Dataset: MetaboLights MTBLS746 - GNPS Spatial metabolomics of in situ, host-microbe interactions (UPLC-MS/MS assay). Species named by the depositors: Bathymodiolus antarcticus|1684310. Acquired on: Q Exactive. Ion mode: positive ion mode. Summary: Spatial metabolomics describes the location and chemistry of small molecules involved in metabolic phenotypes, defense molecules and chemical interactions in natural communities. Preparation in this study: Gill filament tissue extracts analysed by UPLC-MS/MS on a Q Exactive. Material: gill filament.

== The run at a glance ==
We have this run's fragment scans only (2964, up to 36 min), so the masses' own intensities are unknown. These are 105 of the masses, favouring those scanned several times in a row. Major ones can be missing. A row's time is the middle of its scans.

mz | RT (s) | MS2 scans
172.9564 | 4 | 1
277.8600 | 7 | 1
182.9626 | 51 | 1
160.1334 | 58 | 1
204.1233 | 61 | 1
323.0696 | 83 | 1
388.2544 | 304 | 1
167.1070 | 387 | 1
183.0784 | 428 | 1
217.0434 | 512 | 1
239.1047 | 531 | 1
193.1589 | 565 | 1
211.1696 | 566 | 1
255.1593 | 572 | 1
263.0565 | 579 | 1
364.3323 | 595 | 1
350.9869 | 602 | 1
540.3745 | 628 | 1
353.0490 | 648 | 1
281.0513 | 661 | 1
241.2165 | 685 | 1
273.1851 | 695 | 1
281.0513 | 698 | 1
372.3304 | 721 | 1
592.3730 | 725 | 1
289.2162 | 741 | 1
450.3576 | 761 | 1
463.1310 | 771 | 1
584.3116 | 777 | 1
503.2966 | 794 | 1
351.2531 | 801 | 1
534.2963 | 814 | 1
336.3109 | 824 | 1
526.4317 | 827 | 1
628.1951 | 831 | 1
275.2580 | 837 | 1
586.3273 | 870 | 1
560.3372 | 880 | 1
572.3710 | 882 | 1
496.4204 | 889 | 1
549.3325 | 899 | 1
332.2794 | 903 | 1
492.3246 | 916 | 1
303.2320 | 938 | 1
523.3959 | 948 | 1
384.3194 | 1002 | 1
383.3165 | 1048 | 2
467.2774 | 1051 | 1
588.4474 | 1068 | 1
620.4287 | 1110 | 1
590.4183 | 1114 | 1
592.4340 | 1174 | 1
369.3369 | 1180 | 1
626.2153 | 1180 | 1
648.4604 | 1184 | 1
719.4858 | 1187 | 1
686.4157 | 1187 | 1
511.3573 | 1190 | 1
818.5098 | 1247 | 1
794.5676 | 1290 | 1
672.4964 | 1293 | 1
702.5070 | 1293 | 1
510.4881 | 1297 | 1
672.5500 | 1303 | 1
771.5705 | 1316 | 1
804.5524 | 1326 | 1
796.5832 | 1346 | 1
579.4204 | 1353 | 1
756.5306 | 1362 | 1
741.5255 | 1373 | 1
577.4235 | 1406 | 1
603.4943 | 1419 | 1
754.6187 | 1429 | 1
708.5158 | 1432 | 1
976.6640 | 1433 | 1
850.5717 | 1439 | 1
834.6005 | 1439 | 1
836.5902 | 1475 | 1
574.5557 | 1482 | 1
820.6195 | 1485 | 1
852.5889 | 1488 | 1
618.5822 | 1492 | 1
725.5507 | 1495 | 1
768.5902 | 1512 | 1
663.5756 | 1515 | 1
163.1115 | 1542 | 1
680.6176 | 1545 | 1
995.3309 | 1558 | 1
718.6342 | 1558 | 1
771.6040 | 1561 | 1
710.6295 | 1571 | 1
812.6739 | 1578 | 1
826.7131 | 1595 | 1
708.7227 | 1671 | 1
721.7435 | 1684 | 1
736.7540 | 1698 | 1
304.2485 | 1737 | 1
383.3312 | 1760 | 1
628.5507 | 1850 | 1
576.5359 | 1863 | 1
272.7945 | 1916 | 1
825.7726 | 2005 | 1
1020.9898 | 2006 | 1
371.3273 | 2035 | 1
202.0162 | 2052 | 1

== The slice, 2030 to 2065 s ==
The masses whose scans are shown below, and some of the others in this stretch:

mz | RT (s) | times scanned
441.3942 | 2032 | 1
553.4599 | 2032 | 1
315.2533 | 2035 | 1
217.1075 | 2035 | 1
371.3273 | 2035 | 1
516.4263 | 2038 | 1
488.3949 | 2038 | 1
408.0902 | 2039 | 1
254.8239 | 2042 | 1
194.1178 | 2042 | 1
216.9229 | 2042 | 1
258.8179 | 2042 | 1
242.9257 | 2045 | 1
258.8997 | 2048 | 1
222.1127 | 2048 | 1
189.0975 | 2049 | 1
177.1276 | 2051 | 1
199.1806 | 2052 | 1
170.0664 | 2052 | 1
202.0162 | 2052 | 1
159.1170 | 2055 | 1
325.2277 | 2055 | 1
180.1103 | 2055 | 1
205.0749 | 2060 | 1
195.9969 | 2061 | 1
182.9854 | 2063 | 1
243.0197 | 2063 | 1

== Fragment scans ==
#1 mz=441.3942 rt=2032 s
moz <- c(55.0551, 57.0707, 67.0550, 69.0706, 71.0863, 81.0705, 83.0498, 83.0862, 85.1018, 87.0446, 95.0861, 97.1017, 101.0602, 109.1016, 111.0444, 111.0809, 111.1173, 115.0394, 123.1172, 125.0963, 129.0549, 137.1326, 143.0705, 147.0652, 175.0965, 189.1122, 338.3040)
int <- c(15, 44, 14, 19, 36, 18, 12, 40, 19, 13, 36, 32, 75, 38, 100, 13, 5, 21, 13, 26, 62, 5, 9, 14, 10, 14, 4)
Ion C27H53O4+, likely [M+H]+ of C27H52O4; structure open. Confidence 0.98.
Peaks:
  55.0551 C4H7+
  57.0707 C4H9+
  67.0550 C5H7+
  69.0706 C5H9+
  71.0863 C5H11+
  81.0705 C6H9+
  83.0498 C5H7O+
  83.0862 C6H11+
  85.1018 C6H13+
  87.0446 C4H7O2+
  95.0861 C7H11+
  97.1017 C7H13+
  101.0602 C5H9O2+
  109.1016 C8H13+
  111.0444 C6H7O2+
  111.0809 C7H11O+
  111.1173 C8H15+
  115.0394 C5H7O3+
  123.1172 C9H15+
  125.0963 C8H13O+
  129.0549 C6H9O3+
  137.1326 C10H17+
  143.0705 C7H11O3+
  147.0652 C6H11O4+
  175.0965 C8H15O4+
  189.1122 C9H17O4+

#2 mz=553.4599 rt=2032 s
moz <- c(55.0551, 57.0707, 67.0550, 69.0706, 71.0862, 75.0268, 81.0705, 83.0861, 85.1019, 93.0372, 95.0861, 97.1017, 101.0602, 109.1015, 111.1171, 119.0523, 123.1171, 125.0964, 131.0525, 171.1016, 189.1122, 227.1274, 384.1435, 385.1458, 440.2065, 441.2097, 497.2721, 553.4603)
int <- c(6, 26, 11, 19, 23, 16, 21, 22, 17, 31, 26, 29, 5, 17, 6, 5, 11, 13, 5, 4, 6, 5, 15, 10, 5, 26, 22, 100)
Ion formula C35H62NaO3+; adduct and structure open. Confidence 0.97. Class: Fatty Acyls. This ion alone may not settle the call.
Peaks:
  55.0551 C4H7+
  57.0707 C4H9+
  67.0550 C5H7+
  69.0706 C5H9+
  71.0862 C5H11+
  81.0705 C6H9+
  83.0861 C6H11+
  85.1019 C6H13+
  95.0861 C7H11+
  97.1017 C7H13+
  101.0602 C5H9O2+
  109.1015 C8H13+
  111.1171 C8H15+
  123.1171 C9H15+
  125.0964 C8H13O+
  171.1016 C9H15O3+
  553.4603 C35H62NaO3+ precursor

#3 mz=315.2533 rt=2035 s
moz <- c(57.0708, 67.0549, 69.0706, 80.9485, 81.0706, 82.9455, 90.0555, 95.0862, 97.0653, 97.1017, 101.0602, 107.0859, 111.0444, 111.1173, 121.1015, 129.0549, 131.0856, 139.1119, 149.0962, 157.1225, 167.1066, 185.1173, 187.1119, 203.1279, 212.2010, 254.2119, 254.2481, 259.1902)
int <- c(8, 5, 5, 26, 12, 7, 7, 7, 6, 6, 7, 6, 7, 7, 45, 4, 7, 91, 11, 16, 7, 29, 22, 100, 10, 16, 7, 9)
Formula C18H34O4, ion [M+H]+. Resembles Dibutyl sebacate (C(CC)COC(=O)CCCCCCCCC(=O)OCCCC) but not peak for peak; possibly an isomer.
Peaks:
  57.0708 C4H9+
  67.0549 C5H7+
  69.0706 C5H9+
  81.0706 C6H9+
  95.0862 C7H11+
  97.0653 C6H9O+
  97.1017 C7H13+
  101.0602 C5H9O2+
  107.0859 C8H11+
  111.1173 C8H15+
  121.1015 C9H13+
  131.0856 C10H11+
  139.1119 C9H15O+
  149.0962 C10H13O+
  157.1225 C9H17O2+
  167.1066 C10H15O2+
  185.1173 C10H17O3+
  203.1279 C10H19O4+

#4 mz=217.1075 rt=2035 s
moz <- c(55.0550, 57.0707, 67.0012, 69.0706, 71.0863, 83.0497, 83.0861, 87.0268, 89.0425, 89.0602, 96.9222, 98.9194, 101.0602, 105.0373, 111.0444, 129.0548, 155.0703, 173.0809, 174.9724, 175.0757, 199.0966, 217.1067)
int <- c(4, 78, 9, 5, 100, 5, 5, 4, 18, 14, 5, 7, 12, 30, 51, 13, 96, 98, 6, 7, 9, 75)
Tentative composition C10H17O5+. Confidence 0.55.
Peaks:
  55.0550 C4H7+
  57.0707 C4H9+
  69.0706 C5H9+
  71.0863 C5H11+
  83.0497 C5H7O+
  83.0861 C6H11+
  89.0602 C4H9O2+
  101.0602 C5H9O2+
  111.0444 C6H7O2+
  129.0548 C6H9O3+
  155.0703 C8H11O3+
  173.0809 C8H13O4+
  199.0966 C10H15O4+
  217.1067 C10H17O5+ precursor

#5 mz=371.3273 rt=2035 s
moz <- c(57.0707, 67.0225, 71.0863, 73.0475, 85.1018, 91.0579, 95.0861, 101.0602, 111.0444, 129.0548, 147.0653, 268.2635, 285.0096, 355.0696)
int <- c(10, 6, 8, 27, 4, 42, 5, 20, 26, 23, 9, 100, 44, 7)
Tentative composition C21H43N2O3+.

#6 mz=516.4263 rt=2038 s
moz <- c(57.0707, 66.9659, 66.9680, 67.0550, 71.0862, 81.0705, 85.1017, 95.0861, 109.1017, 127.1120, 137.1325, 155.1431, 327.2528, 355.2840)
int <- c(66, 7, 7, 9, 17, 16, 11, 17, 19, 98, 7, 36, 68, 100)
Ion formula C29H58NO6+; adduct and structure open. Confidence 1.00.
Peaks:
  57.0707 C4H9+
  67.0550 C5H7+
  71.0862 C5H11+
  81.0705 C6H9+
  85.1017 C6H13+
  95.0861 C7H11+
  109.1017 C8H13+
  127.1120 C8H15O+
  137.1325 C10H17+
  155.1431 C10H19O+

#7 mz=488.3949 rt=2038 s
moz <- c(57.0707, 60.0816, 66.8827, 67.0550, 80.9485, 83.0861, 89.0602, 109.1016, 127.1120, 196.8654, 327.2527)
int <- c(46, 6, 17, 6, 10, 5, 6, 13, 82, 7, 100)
Tentative composition C27H54NO6+.
Peaks:
  57.0707 C4H9+
  67.0550 C5H7+
  83.0861 C6H11+
  109.1016 C8H13+
  127.1120 C8H15O+

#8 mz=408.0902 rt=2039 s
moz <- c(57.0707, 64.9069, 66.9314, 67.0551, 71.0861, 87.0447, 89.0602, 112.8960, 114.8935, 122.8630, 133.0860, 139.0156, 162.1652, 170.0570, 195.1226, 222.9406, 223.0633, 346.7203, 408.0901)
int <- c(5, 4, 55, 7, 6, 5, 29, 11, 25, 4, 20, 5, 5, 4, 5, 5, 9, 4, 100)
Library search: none. No confident formula. Fragments with one fitting formula: 170.0570 C6H8N3O3+, 133.0860 C6H13O3+, 89.0602 C4H9O2+, 87.0447 C4H7O2+, 71.0861 C5H11+, 57.0707 C4H9+.

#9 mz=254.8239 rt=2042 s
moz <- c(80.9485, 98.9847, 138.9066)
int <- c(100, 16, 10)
Reads as salt cluster ion (Cl4Na5+). Confidence 0.96.

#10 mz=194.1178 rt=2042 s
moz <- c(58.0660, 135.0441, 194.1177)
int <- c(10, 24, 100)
Ion C11H16NO2+, likely [M+H]+ of C11H15NO2; structure open. Confidence 0.92.
Peaks:
  58.0660 C3H8N+
  135.0441 C8H7O2+
  194.1177 C11H16NO2+ precursor
Structure candidates for C11H15NO2 [M+H]+, most likely first:
  0.25 1,3-Benzodioxolylbutanamine, CCC(N)Cc1ccc2c(c1)OCO2
  0.05 3-[[ethyl(methyl)amino]methyl]benzoic acid, CCN(C)Cc1cccc(C(=O)O)c1
  0.70 something else

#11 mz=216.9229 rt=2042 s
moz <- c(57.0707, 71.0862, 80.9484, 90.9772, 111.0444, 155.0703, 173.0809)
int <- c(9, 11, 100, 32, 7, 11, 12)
Reads as salt cluster ion (C2H2O4ClNa4+). Confidence 0.97.

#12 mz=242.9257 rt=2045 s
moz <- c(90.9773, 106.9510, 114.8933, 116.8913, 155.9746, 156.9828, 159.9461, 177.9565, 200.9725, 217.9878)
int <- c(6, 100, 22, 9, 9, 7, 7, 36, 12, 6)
Reads as inorganic or metal-containing ion. Confidence 0.80.

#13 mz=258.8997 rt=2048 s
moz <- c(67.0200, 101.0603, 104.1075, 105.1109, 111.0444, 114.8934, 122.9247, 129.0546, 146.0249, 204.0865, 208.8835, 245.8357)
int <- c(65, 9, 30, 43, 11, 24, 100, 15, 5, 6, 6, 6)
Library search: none. No confident formula.

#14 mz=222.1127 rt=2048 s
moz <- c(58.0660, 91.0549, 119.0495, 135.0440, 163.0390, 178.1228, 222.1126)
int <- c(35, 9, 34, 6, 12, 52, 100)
Ion formula C12H16NO3+; adduct and structure open. Confidence 1.00.
Peaks:
  58.0660 C3H8N+
  91.0549 C7H7+
  119.0495 C8H7O+
  135.0440 C8H7O2+
  163.0390 C9H7O3+
  178.1228 C11H16NO+
  222.1126 C12H16NO3+ precursor
Structure candidates for C12H16NO3 [M]+, most likely first:
  0.09 C[N+](C)(C)CC(=O)c1ccc(C(=O)O)cc1 (in silico)
  0.07 C[N+](C)(C)C(C(=O)O)C(=O)c1ccccc1 (in silico)
  0.84 something else

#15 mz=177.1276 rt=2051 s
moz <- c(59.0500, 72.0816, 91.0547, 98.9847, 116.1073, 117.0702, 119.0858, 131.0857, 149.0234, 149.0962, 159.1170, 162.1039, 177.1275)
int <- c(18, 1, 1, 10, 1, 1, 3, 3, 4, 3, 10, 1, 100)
Ion formula C12H17O+; adduct and structure open. Confidence 0.98.
Peaks:
  59.0500 C3H7O+
  91.0547 C7H7+
  117.0702 C9H9+
  119.0858 C9H11+
  131.0857 C10H11+
  149.0962 C10H13O+
  159.1170 C12H15+
  177.1275 C12H17O+ precursor

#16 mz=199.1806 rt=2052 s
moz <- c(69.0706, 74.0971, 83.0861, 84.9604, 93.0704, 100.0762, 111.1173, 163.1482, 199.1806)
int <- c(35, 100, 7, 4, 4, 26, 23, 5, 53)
Ion C11H23N2O+, likely [M+H]+ of C11H22N2O; structure open. Confidence 0.95. Class: Organic carbonic acids and derivatives.
Peaks:
  69.0706 C5H9+
  74.0971 C4H12N+
  83.0861 C6H11+
  93.0704 C7H9+
  100.0762 C5H10NO+
  111.1173 C8H15+
  199.1806 C11H23N2O+ precursor
Structure candidates for C11H22N2O [M+H]+, most likely first:
  0.17 3-cyclohexyl-1,1-diethylurea, CCN(CC)C(=O)NC1CCCCC1
  0.83 something else

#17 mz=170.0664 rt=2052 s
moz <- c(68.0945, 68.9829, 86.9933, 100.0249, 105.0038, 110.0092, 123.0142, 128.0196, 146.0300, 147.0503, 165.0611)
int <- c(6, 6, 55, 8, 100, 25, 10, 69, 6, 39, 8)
Reads as magnesium adduct ion (MgC6H12NO3+). Confidence 0.86.

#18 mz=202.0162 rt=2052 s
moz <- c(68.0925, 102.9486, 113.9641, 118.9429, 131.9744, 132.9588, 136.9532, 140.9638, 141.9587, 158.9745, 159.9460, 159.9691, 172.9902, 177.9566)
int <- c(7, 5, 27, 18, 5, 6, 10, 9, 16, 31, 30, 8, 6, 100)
Reads as inorganic or metal-containing ion. Confidence 0.65.

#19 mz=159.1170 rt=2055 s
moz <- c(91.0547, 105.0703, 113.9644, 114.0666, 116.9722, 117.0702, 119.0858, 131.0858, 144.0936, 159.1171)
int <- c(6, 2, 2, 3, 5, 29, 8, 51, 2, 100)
Ion formula C12H15+; adduct and structure open. Confidence 0.97.
Peaks:
  91.0547 C7H7+
  105.0703 C8H9+
  117.0702 C9H9+
  119.0858 C9H11+
  131.0858 C10H11+
  159.1171 C12H15+ precursor

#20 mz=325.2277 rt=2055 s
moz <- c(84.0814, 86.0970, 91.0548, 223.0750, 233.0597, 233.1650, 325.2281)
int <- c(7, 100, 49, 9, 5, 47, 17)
Ion formula C21H29N2O+; adduct and structure open. Confidence 1.00. Class: Carboxylic acids and derivatives.
Peaks:
  84.0814 C5H10N+
  86.0970 C5H12N+
  91.0548 C7H7+
  233.1650 C14H21N2O+
  325.2281 C21H29N2O+ precursor

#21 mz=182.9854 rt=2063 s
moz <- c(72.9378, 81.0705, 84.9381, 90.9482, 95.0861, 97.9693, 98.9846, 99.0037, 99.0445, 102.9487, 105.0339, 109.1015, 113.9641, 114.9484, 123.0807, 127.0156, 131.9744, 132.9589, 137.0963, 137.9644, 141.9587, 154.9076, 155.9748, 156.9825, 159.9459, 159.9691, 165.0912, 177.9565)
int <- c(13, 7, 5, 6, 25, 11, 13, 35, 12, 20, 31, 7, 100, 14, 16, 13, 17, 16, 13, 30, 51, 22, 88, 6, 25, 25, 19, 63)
Reads as inorganic or metal-containing ion. Confidence 0.80.

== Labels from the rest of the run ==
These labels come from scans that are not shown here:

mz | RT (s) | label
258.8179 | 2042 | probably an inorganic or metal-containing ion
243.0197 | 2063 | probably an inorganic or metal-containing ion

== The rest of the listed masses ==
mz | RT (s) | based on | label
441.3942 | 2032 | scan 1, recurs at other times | probably C27H52O4 [M+H]+ (perhaps background, or a peak's tail)
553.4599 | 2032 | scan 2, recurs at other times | probably C35H62NaO3+ (perhaps background, or a peak's tail)
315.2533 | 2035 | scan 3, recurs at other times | tentatively Dibutyl sebacate or an isomer, C18H34O4 [M+H]+, usually a lab contaminant (perhaps background, or a peak's tail)
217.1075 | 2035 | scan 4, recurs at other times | tentatively C10H17O5+ (perhaps background, or a peak's tail)
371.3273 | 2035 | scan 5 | tentatively C21H43N2O3+
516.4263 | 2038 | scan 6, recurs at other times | C29H58NO6+ (perhaps background, or a peak's tail)
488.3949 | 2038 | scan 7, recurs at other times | tentatively C27H54NO6+ (perhaps background, or a peak's tail)
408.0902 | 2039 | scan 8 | unassigned
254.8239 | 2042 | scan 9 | probably a salt cluster ion
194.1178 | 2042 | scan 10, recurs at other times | probably C11H15NO2 [M+H]+ (perhaps background, or a peak's tail)
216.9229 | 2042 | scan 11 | probably a salt cluster ion
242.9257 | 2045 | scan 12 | probably an inorganic or metal-containing ion
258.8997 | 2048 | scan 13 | unassigned
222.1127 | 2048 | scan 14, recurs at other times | C12H16NO3+ (perhaps background, or a peak's tail)
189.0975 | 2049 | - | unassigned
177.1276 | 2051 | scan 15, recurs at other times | C12H17O+ (perhaps background, or a peak's tail)
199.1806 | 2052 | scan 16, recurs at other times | probably C11H22N2O [M+H]+ (perhaps background, or a peak's tail)
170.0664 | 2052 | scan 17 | probably a magnesium adduct ion
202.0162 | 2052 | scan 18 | probably an inorganic or metal-containing ion
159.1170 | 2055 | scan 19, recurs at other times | C12H15+ (perhaps background, or a peak's tail)
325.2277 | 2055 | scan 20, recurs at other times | C21H29N2O+ (perhaps background, or a peak's tail)
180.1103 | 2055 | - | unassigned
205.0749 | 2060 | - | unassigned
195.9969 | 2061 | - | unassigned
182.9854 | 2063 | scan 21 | probably an inorganic or metal-containing ion